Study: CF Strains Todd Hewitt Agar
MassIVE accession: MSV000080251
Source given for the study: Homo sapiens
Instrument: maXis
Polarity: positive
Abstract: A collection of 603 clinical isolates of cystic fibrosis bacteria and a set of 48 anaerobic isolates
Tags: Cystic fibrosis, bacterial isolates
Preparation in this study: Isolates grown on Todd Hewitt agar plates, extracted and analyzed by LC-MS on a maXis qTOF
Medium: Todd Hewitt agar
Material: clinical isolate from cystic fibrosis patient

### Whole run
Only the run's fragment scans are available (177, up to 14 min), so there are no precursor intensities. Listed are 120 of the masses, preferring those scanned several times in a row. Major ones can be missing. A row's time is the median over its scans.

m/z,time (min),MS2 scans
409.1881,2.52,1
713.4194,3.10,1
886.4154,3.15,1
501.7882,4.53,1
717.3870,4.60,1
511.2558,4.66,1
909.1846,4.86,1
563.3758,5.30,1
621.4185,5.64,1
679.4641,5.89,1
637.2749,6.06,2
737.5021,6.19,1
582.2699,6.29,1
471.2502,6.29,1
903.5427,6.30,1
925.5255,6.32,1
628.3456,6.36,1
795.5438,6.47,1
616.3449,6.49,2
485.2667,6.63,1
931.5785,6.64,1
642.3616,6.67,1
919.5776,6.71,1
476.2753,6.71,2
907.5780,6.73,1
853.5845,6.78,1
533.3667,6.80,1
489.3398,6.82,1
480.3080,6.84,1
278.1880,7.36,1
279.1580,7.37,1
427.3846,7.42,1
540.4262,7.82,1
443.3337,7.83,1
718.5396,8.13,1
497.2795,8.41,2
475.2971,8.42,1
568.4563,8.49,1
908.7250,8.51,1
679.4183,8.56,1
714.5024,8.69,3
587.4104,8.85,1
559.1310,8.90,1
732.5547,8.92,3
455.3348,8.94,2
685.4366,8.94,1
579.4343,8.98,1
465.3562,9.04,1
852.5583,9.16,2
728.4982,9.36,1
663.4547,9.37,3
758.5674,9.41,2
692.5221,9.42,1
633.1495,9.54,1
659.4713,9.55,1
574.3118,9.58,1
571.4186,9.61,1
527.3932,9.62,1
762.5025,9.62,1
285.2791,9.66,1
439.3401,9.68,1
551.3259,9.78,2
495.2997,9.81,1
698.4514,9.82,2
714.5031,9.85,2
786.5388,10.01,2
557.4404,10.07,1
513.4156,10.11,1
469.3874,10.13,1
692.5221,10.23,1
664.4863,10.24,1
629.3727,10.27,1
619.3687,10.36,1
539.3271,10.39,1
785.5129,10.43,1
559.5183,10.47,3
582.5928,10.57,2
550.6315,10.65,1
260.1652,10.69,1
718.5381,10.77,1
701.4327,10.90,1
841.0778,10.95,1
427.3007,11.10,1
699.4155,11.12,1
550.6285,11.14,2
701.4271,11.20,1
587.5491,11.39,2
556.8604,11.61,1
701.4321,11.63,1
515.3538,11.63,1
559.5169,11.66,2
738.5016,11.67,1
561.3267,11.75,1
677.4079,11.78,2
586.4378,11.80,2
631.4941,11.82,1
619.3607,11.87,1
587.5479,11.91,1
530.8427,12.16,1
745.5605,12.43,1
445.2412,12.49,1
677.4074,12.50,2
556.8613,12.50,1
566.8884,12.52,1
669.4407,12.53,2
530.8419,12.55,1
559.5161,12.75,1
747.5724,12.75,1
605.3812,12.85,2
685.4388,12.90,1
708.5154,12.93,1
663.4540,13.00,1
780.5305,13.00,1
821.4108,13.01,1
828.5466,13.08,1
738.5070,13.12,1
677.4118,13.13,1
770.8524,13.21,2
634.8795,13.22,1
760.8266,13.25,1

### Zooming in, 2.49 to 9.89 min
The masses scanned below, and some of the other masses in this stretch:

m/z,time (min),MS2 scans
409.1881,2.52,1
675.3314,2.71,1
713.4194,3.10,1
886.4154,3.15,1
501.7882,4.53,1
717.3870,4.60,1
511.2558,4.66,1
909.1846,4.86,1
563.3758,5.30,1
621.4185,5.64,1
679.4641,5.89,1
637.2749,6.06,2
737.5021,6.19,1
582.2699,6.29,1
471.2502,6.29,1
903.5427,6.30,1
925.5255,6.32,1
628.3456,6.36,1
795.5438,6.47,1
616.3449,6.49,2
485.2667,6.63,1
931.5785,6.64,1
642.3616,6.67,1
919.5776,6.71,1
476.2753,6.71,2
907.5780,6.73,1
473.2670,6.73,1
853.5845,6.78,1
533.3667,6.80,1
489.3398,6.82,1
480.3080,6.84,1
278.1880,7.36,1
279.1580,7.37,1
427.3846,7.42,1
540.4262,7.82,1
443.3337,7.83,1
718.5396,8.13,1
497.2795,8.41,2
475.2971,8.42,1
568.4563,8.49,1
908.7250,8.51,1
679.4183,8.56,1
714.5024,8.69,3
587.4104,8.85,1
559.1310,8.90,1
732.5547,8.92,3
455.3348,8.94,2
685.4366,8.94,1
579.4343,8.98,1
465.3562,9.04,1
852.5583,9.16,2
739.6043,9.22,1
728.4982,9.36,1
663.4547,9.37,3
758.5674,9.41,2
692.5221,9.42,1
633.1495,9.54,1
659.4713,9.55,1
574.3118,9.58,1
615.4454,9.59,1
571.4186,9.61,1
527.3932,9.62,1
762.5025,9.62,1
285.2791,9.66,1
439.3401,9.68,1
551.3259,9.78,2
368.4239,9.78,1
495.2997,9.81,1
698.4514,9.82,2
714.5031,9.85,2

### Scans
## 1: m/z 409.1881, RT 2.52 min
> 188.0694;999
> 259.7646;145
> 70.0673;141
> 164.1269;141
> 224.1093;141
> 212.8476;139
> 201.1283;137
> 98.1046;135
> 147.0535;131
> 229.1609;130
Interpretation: Ion formula probably C22H25N4O4+. A better scan would help confirm this.

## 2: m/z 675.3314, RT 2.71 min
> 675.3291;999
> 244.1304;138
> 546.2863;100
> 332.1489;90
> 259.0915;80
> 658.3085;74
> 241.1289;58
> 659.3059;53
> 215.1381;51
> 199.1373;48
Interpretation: Neutral losses: C5H7NO3 to 546.2863.

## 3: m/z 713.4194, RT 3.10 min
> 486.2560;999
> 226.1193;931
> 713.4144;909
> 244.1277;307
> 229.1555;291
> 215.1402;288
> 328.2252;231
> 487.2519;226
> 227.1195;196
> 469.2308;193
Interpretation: Likely formula C32H56N8O10 ([M+H]+, ion C32H57N8O10+). A better scan would help confirm this.
Peaks:
229.1555 C11H21N2O3+
469.2308 C21H33N4O8+
486.2560 C21H36N5O8+
713.4144 C32H57N8O10+ (precursor)

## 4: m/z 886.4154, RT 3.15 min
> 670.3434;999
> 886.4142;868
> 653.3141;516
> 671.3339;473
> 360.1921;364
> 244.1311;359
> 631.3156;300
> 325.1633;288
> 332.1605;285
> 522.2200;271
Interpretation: Likely formula C37H59N9O16 ([M+H]+, ion C37H60N9O16+). A better scan would help confirm this.

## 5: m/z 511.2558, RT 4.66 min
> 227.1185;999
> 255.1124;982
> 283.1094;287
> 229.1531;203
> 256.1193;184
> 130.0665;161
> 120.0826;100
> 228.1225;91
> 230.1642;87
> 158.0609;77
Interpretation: Likely formula C27H34N4O6 ([M+H]+, ion C27H35N4O6+). A better scan would help confirm this.
Peaks:
158.0609 C10H8NO+
227.1185 C14H15N2O+
229.1531 C11H21N2O3+
230.1642 C14H20N3+
255.1124 C15H15N2O2+

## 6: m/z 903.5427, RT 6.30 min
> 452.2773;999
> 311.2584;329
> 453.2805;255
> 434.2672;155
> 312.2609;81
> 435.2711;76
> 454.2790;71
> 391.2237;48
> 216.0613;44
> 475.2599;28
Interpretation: Ion formula probably C42H85N2O14P2+. Class: Glycerophospholipids.
Peaks:
216.0613 C5H15NO6P+

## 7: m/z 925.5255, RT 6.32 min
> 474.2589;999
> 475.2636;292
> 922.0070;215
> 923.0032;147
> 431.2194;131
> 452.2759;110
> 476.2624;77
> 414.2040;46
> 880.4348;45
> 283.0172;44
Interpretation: Tentatively the lipid LPE 16:1 (C21H42NO7P, [2M+Na]+). Another ion of the same compound would help confirm this.

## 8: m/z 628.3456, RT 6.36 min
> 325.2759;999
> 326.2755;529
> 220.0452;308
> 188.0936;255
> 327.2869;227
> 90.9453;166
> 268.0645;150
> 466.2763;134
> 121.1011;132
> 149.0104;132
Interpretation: Fragments with one fitting formula: 121.1011 C9H13+.

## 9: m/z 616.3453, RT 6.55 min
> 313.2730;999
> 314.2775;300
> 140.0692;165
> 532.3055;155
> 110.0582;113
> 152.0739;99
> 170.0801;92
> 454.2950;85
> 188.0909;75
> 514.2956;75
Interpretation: Ion formula probably C27H55NO12P+. Class: Glycerophospholipids.
Peaks:
140.0692 C7H10NO2+
170.0801 C8H12NO3+
188.0909 C8H14NO4+
313.2730 C19H37O3+
454.2950 C21H45NO7P+ (loss of C6H10O5)
Ranked candidates for C27H54NO12P [M+H]+:
CCCCCCCCCCCCCCCC(=O)OCC(O)COP(=O)(O)OCCNCC1(O)OCC(O)C(O)C1O, p=15%
CCCCCCCCCCCCCCCC(=O)OC(CO)COP(=O)(O)OCCNCC1(O)OCC(O)C(O)C1O, p=5%
something else, p=80%

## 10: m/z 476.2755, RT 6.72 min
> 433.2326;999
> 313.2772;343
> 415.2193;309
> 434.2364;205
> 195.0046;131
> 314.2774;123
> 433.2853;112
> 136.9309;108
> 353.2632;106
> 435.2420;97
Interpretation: Tentatively the lipid LPE 16:0 (C21H44NO7P, [M+Na]+).
Peaks:
353.2632 C19H38NaO4+ (loss of C2H6NO3P)
415.2193 C19H37NaO6P+ (loss of C2H7NO)
433.2326 C19H39NaO7P+ (loss of C2H5N)

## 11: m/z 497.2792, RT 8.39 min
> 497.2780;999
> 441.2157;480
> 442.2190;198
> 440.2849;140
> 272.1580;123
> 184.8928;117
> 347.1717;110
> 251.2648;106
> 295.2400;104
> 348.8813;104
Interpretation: Ion formula probably C28H43NaO4P+. Another ion of the same compound would help confirm this.

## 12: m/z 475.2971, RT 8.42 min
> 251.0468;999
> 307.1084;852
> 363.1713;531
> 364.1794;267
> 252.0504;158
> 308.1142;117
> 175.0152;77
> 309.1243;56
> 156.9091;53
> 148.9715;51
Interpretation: [M+H]+ of C28H43O4P; best candidate, uncertain: bis(2,4-ditert-butylphenyl) hydrogen phosphate, CC(C)(C)c1ccc(OP(=O)(O)Oc2ccc(C(C)(C)C)cc2C(C)(C)C)c(C(C)(C)C)c1. Class: Organic phosphoric acids and derivatives.
Peaks:
175.0152 C6H8O4P+
307.1084 C16H20O4P+ (loss of C12H24)
309.1243 C16H22O4P+ (loss of C12H22)
363.1713 C20H28O4P+ (loss of C8H16)
Ranked candidates for C28H43O4P [M+H]+:
bis(2,4-ditert-butylphenyl) hydrogen phosphate, CC(C)(C)c1ccc(OP(=O)(O)Oc2ccc(C(C)(C)C)cc2C(C)(C)C)c(C(C)(C)C)c1, p=67%
something else, p=33%

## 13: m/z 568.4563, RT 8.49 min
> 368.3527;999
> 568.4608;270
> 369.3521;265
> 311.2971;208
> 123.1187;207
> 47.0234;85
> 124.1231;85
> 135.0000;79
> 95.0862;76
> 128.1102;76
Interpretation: Likely formula C33H61NO6 ([M+H]+, ion C33H62NO6+). A better scan would help confirm this.
Peaks:
95.0862 C7H11+
368.3527 C23H46NO2+
568.4608 C33H62NO6+ (precursor)
Ranked candidates for C33H61NO6 [M+H]+:
CCCCCCCCCCCCCCCCCC(=O)OCCN1C(C)(C)CC(OC(=O)CCC(=O)O)CC1(C)C (in silico), p=18%
something else, p=82%

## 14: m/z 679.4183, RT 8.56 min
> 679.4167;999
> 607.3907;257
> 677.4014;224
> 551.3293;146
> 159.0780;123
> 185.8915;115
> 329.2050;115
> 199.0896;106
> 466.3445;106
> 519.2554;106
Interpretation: Ion formula probably C39H60NaO8+. Another ion of the same compound would help confirm this.

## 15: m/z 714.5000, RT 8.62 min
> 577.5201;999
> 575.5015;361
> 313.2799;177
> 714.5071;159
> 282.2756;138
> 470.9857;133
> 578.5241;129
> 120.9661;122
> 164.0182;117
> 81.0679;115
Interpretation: No confident match or formula.

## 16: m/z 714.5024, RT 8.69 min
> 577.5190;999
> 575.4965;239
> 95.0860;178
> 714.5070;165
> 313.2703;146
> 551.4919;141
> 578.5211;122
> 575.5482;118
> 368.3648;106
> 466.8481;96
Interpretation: Likely the lipid PE 32:0 (C37H74NO8P, [M+Na]+). A better scan would help confirm this.
Peaks:
95.0860 C7H11+
313.2703 C19H37O3+
575.4965 C35H68NaO4+ (loss of C2H6NO4P)
714.5070 C37H74NNaO8P+ (precursor)

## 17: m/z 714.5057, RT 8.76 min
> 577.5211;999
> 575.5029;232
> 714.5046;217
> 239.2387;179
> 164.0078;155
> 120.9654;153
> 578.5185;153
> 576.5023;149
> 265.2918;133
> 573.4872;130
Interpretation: Likely the lipid PE 32:0 (C37H74NO8P, [M+Na]+). A better scan would help confirm this.
Peaks:
164.0078 C2H8NNaO4P+
714.5046 C37H74NNaO8P+ (precursor)

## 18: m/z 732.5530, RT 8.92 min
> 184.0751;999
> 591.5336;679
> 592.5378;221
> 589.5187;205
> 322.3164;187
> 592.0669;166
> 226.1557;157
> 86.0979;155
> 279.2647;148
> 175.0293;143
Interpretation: Ion formula C40H79NO8P+; adduct and structure open.

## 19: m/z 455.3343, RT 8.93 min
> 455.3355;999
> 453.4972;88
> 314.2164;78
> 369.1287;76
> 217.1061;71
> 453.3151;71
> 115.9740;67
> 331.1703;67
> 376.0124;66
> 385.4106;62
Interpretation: Ion formula probably C24H48NaO6+.

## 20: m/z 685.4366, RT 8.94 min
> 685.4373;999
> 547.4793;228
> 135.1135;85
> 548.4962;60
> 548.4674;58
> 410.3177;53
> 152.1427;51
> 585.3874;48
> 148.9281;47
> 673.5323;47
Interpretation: Ion formula C42H63NaO4P+; adduct and structure open. Another ion of the same compound would help confirm this.

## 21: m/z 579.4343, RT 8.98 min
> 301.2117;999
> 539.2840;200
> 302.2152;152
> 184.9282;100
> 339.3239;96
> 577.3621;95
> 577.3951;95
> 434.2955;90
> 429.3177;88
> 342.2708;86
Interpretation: Ion formula probably C31H60N2NaO6+. Another ion of the same compound would help confirm this.
Peaks:
339.3239 C22H43O2+

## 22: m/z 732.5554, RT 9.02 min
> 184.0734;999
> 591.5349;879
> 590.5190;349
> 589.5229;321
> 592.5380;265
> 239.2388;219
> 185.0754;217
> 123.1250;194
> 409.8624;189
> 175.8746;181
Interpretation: Ion formula C40H79NO8P+; adduct and structure open.

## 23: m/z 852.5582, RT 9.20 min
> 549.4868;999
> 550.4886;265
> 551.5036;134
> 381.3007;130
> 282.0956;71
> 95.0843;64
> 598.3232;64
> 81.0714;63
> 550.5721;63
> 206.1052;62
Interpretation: Tentatively the lipid PI 34:2 (C43H79O13P, [M+NH4]+).
Peaks:
95.0843 C7H11+
282.0956 C13H16NO6+
381.3007 C23H41O4+
549.4868 C35H65O4+
551.5036 C35H67O4+

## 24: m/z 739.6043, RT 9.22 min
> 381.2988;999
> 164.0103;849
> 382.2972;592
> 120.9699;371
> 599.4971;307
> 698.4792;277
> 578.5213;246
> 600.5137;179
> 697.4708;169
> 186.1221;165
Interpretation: Ion formula C42H84NaO8+; adduct and structure open. A better scan would help confirm this. Some main peaks are unassigned, so the spectrum may be mixed.

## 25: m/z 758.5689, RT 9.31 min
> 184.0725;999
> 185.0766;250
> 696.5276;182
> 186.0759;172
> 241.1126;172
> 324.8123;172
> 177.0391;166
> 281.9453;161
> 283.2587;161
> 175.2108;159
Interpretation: Ion formula probably C42H81NO8P+.

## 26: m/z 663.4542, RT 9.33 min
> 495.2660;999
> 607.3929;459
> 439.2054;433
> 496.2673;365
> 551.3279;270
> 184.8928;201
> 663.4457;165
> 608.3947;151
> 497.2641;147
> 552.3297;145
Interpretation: Likely formula C42H63O4P ([M+H]+, ion C42H64O4P+). Class: Organic phosphoric acids and derivatives.
Peaks:
439.2054 C26H32O4P+
495.2660 C30H40O4P+ (loss of C12H24)
551.3279 C34H48O4P+ (loss of C8H16)
607.3929 C38H56O4P+ (loss of C4H8)
663.4457 C42H64O4P+ (precursor)
Ranked candidates for C42H63O4P [M+H]+:
Tris(2,4-di-tert-butylphenyl)phosphate, CC(C)(C)c1ccc(OP(=O)(Oc2ccc(C(C)(C)C)cc2C(C)(C)C)Oc2ccc(C(C)(C)C)cc2C(C)(C)C)c(C(C)(C)C)c1, p=38%
CC(C)(C)c1cc(OP(=O)(Oc2ccc(C(C)(C)C)cc2C(C)(C)C)Oc2ccc(C(C)(C)C)cc2C(C)(C)C)cc(C(C)(C)C)c1, p=6%
tris(2,6-ditert-butylphenyl) phosphate, CC(C)(C)c1cccc(C(C)(C)C)c1OP(=O)(Oc1c(C(C)(C)C)cccc1C(C)(C)C)Oc1c(C(C)(C)C)cccc1C(C)(C)C, p=6%
tris(2,5-ditert-butylphenyl) phosphate, CC(C)(C)c1ccc(C(C)(C)C)c(OP(=O)(Oc2cc(C(C)(C)C)ccc2C(C)(C)C)Oc2cc(C(C)(C)C)ccc2C(C)(C)C)c1, p=4%
something else, p=46%

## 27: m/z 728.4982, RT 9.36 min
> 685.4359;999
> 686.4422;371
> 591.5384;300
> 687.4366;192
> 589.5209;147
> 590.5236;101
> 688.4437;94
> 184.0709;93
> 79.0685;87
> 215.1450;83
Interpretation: Unassigned.

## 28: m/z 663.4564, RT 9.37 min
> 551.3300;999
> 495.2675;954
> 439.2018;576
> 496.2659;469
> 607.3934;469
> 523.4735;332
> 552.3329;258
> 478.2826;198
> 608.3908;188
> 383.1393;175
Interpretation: [M+H]+ of C42H63O4P; best candidate, uncertain: Tris(2,4-di-tert-butylphenyl)phosphate, CC(C)(C)c1ccc(OP(=O)(Oc2ccc(C(C)(C)C)cc2C(C)(C)C)Oc2ccc(C(C)(C)C)cc2C(C)(C)C)c(C(C)(C)C)c1.

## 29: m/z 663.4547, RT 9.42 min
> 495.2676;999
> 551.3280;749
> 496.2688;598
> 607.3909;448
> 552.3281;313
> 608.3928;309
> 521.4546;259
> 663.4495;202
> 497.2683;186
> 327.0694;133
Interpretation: [M+H]+ of C42H63O4P; a weak lead is Tris(2,4-di-tert-butylphenyl)phosphate, CC(C)(C)c1ccc(OP(=O)(Oc2ccc(C(C)(C)C)cc2C(C)(C)C)Oc2ccc(C(C)(C)C)cc2C(C)(C)C)c(C(C)(C)C)c1 or something close to it. Class: Organic phosphoric acids and derivatives.
Peaks:
495.2676 C30H40O4P+ (loss of C12H24)
551.3280 C34H48O4P+ (loss of C8H16)
607.3909 C38H56O4P+ (loss of C4H8)
663.4495 C42H64O4P+ (precursor)
Ranked candidates for C42H63O4P [M+H]+:
Tris(2,4-di-tert-butylphenyl)phosphate, CC(C)(C)c1ccc(OP(=O)(Oc2ccc(C(C)(C)C)cc2C(C)(C)C)Oc2ccc(C(C)(C)C)cc2C(C)(C)C)c(C(C)(C)C)c1, p=43%
tris(2,6-ditert-butylphenyl) phosphate, CC(C)(C)c1cccc(C(C)(C)C)c1OP(=O)(Oc1c(C(C)(C)C)cccc1C(C)(C)C)Oc1c(C(C)(C)C)cccc1C(C)(C)C, p=10%
tris(2,5-ditert-butylphenyl) phosphate, CC(C)(C)c1ccc(C(C)(C)C)c(OP(=O)(Oc2cc(C(C)(C)C)ccc2C(C)(C)C)Oc2cc(C(C)(C)C)ccc2C(C)(C)C)c1, p=3%
something else, p=44%

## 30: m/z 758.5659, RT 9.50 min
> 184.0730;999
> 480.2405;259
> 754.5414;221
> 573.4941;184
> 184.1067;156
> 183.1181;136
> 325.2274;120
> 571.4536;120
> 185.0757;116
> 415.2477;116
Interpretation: Ion formula probably C42H81NO8P+.

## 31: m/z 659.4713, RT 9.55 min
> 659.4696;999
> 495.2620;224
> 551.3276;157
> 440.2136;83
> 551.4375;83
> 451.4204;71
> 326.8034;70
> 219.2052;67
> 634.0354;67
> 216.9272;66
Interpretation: Ion formula probably C34H68NaO10+. Another ion of the same compound would help confirm this.

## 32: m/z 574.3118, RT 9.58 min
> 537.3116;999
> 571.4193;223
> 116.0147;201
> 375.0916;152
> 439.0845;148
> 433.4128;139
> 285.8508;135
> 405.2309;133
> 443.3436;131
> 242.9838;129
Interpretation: Unknown.

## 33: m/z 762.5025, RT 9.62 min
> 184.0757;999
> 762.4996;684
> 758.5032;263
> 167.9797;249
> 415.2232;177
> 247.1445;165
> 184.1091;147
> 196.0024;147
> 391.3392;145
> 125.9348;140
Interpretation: Ion formula probably C43H73NO8P+. A better scan would help confirm this.
Peaks:
184.0757 C12H10NO+
184.1091 C6H19NO3P+
247.1445 C12H24O3P+
391.3392 C22H47O5+

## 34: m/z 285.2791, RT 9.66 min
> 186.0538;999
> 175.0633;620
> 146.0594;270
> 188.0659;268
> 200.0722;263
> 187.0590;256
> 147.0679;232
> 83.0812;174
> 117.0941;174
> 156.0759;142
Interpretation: Ion formula probably C18H37O2+. Some main peaks are unassigned, so the spectrum may be mixed.

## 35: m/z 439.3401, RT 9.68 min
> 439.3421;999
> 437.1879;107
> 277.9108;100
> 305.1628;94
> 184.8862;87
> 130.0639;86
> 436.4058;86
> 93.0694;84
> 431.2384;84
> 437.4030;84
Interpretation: Ion formula probably C24H48NaO5+. Another ion of the same compound would help confirm this.

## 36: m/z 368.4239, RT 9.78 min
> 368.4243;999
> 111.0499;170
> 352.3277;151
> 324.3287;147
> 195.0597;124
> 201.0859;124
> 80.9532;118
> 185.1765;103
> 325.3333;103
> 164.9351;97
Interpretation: Ion formula probably C25H54N+. A better scan would help confirm this. Some main peaks are unassigned, so the spectrum may be mixed.

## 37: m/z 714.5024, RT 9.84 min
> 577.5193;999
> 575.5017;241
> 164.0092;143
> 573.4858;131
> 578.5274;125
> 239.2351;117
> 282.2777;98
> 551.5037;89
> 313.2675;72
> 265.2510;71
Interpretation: Tentatively the lipid PE 34:3 (C39H72NO8P, [M+H]+). A better scan would help confirm this.
Peaks:
164.0092 C4H7NO4P+
239.2351 C16H31O+
265.2510 C18H33O+
282.2777 C18H36NO+
551.5037 C35H67O4+ (loss of C4H6NO4P)
573.4858 C37H65O4+ (loss of C2H8NO4P)
575.5017 C37H67O4+ (loss of C2H6NO4P)
577.5193 C37H69O4+ (loss of C2H4NO4P)

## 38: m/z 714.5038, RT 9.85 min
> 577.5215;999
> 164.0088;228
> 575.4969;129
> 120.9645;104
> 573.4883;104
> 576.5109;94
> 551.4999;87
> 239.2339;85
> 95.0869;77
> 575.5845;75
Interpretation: Ion formula probably C37H74NNaO8P+. Class: Glycerophospholipids.
Peaks:
575.4969 C35H68NaO4+ (loss of C2H6NO4P)
576.5109 C33H71NO4P+ (loss of C4H3NaO4)

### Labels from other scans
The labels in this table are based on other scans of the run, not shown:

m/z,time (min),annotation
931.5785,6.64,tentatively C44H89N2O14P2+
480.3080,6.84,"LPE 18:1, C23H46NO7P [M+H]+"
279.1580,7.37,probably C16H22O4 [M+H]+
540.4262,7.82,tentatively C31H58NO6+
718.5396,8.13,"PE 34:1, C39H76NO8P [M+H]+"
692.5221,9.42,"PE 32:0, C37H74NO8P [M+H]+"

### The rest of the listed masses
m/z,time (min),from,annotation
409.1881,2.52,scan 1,tentatively C22H25N4O4+
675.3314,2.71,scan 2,unassigned
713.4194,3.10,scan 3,probably C32H56N8O10 [M+H]+
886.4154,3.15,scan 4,probably C37H59N9O16 [M+H]+
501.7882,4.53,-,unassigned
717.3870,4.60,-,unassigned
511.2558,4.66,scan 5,probably C27H34N4O6 [M+H]+
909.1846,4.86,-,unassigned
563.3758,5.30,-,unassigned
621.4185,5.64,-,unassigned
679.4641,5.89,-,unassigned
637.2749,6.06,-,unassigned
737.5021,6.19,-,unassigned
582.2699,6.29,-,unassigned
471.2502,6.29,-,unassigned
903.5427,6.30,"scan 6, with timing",probably [2M+H]+ of the molecule that gives 925.5255 (tentatively LPE 16:1)
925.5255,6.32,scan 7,"tentatively LPE 16:1, C21H42NO7P [2M+Na]+"
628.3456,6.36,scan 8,unassigned
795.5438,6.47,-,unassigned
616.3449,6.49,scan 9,tentatively C27H55NO12P+
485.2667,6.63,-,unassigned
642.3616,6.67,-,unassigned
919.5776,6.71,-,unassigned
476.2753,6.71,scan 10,"tentatively LPE 16:0, C21H44NO7P [M+Na]+"
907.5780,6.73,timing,probably [2M+H]+ of the molecule that gives 476.2753 (tentatively LPE 16:0)
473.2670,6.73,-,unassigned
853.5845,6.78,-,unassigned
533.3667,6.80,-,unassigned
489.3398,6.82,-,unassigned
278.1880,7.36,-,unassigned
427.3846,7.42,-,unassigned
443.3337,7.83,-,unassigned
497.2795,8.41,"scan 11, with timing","probably [M+Na]+ of the molecule that gives 475.2971 (C28H43O4P), usually a lab contaminant"
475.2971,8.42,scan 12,"tentatively bis(2,4-ditert-butylphenyl) hydrogen phosphate, C28H43O4P [M+H]+, usually a lab contaminant"
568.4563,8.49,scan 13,probably C33H61NO6 [M+H]+
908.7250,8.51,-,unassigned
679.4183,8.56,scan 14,tentatively C39H60NaO8+
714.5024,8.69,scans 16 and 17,"likely PE 32:0, C37H74NO8P [M+Na]+"
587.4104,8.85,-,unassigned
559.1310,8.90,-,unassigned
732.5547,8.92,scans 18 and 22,probably C40H79NO8P+
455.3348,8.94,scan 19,tentatively C24H48NaO6+
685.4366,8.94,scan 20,probably C42H63NaO4P+
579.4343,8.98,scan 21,tentatively C31H60N2NaO6+
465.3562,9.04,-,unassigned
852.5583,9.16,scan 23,"tentatively PI 34:2, C43H79O13P [M+NH4]+"
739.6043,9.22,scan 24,probably C42H84NaO8+ (the spectrum may be mixed)
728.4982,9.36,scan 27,unassigned
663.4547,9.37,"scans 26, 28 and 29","tentatively Tris(2,4-di-tert-butylphenyl)phosphate, C42H63O4P [M+H]+, usually a lab contaminant"
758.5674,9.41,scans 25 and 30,tentatively C42H81NO8P+
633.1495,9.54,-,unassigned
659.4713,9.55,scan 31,tentatively C34H68NaO10+
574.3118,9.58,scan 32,unassigned
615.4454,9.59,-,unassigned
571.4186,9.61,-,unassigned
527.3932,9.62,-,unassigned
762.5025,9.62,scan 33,tentatively C43H73NO8P+
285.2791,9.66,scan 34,tentatively C18H37O2+ (the spectrum may be mixed)
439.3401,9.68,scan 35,tentatively C24H48NaO5+
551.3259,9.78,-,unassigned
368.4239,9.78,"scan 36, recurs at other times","tentatively C25H54N+ (the spectrum may be mixed) (perhaps background, or a peak's tail)"
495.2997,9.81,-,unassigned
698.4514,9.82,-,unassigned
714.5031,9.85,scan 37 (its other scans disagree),"tentatively PE 34:3, C39H72NO8P [M+H]+"

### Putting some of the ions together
- At 6.32 min, 2 masses probably come from one molecule, tentatively LPE 16:1 (C21H42NO7P): 925.5255 [2M+Na]+ and 903.5427 [2M+H]+.
- At 6.71 min, 2 masses probably come from one molecule, tentatively LPE 16:0 (C21H44NO7P): 476.2753 [M+Na]+ and 907.5780 [2M+H]+.
- At 8.42 min, 2 masses probably come from one molecule, tentatively bis(2,4-ditert-butylphenyl) hydrogen phosphate (C28H43O4P), usually a lab contaminant: 475.2971 [M+H]+ and 497.2795 [M+Na]+.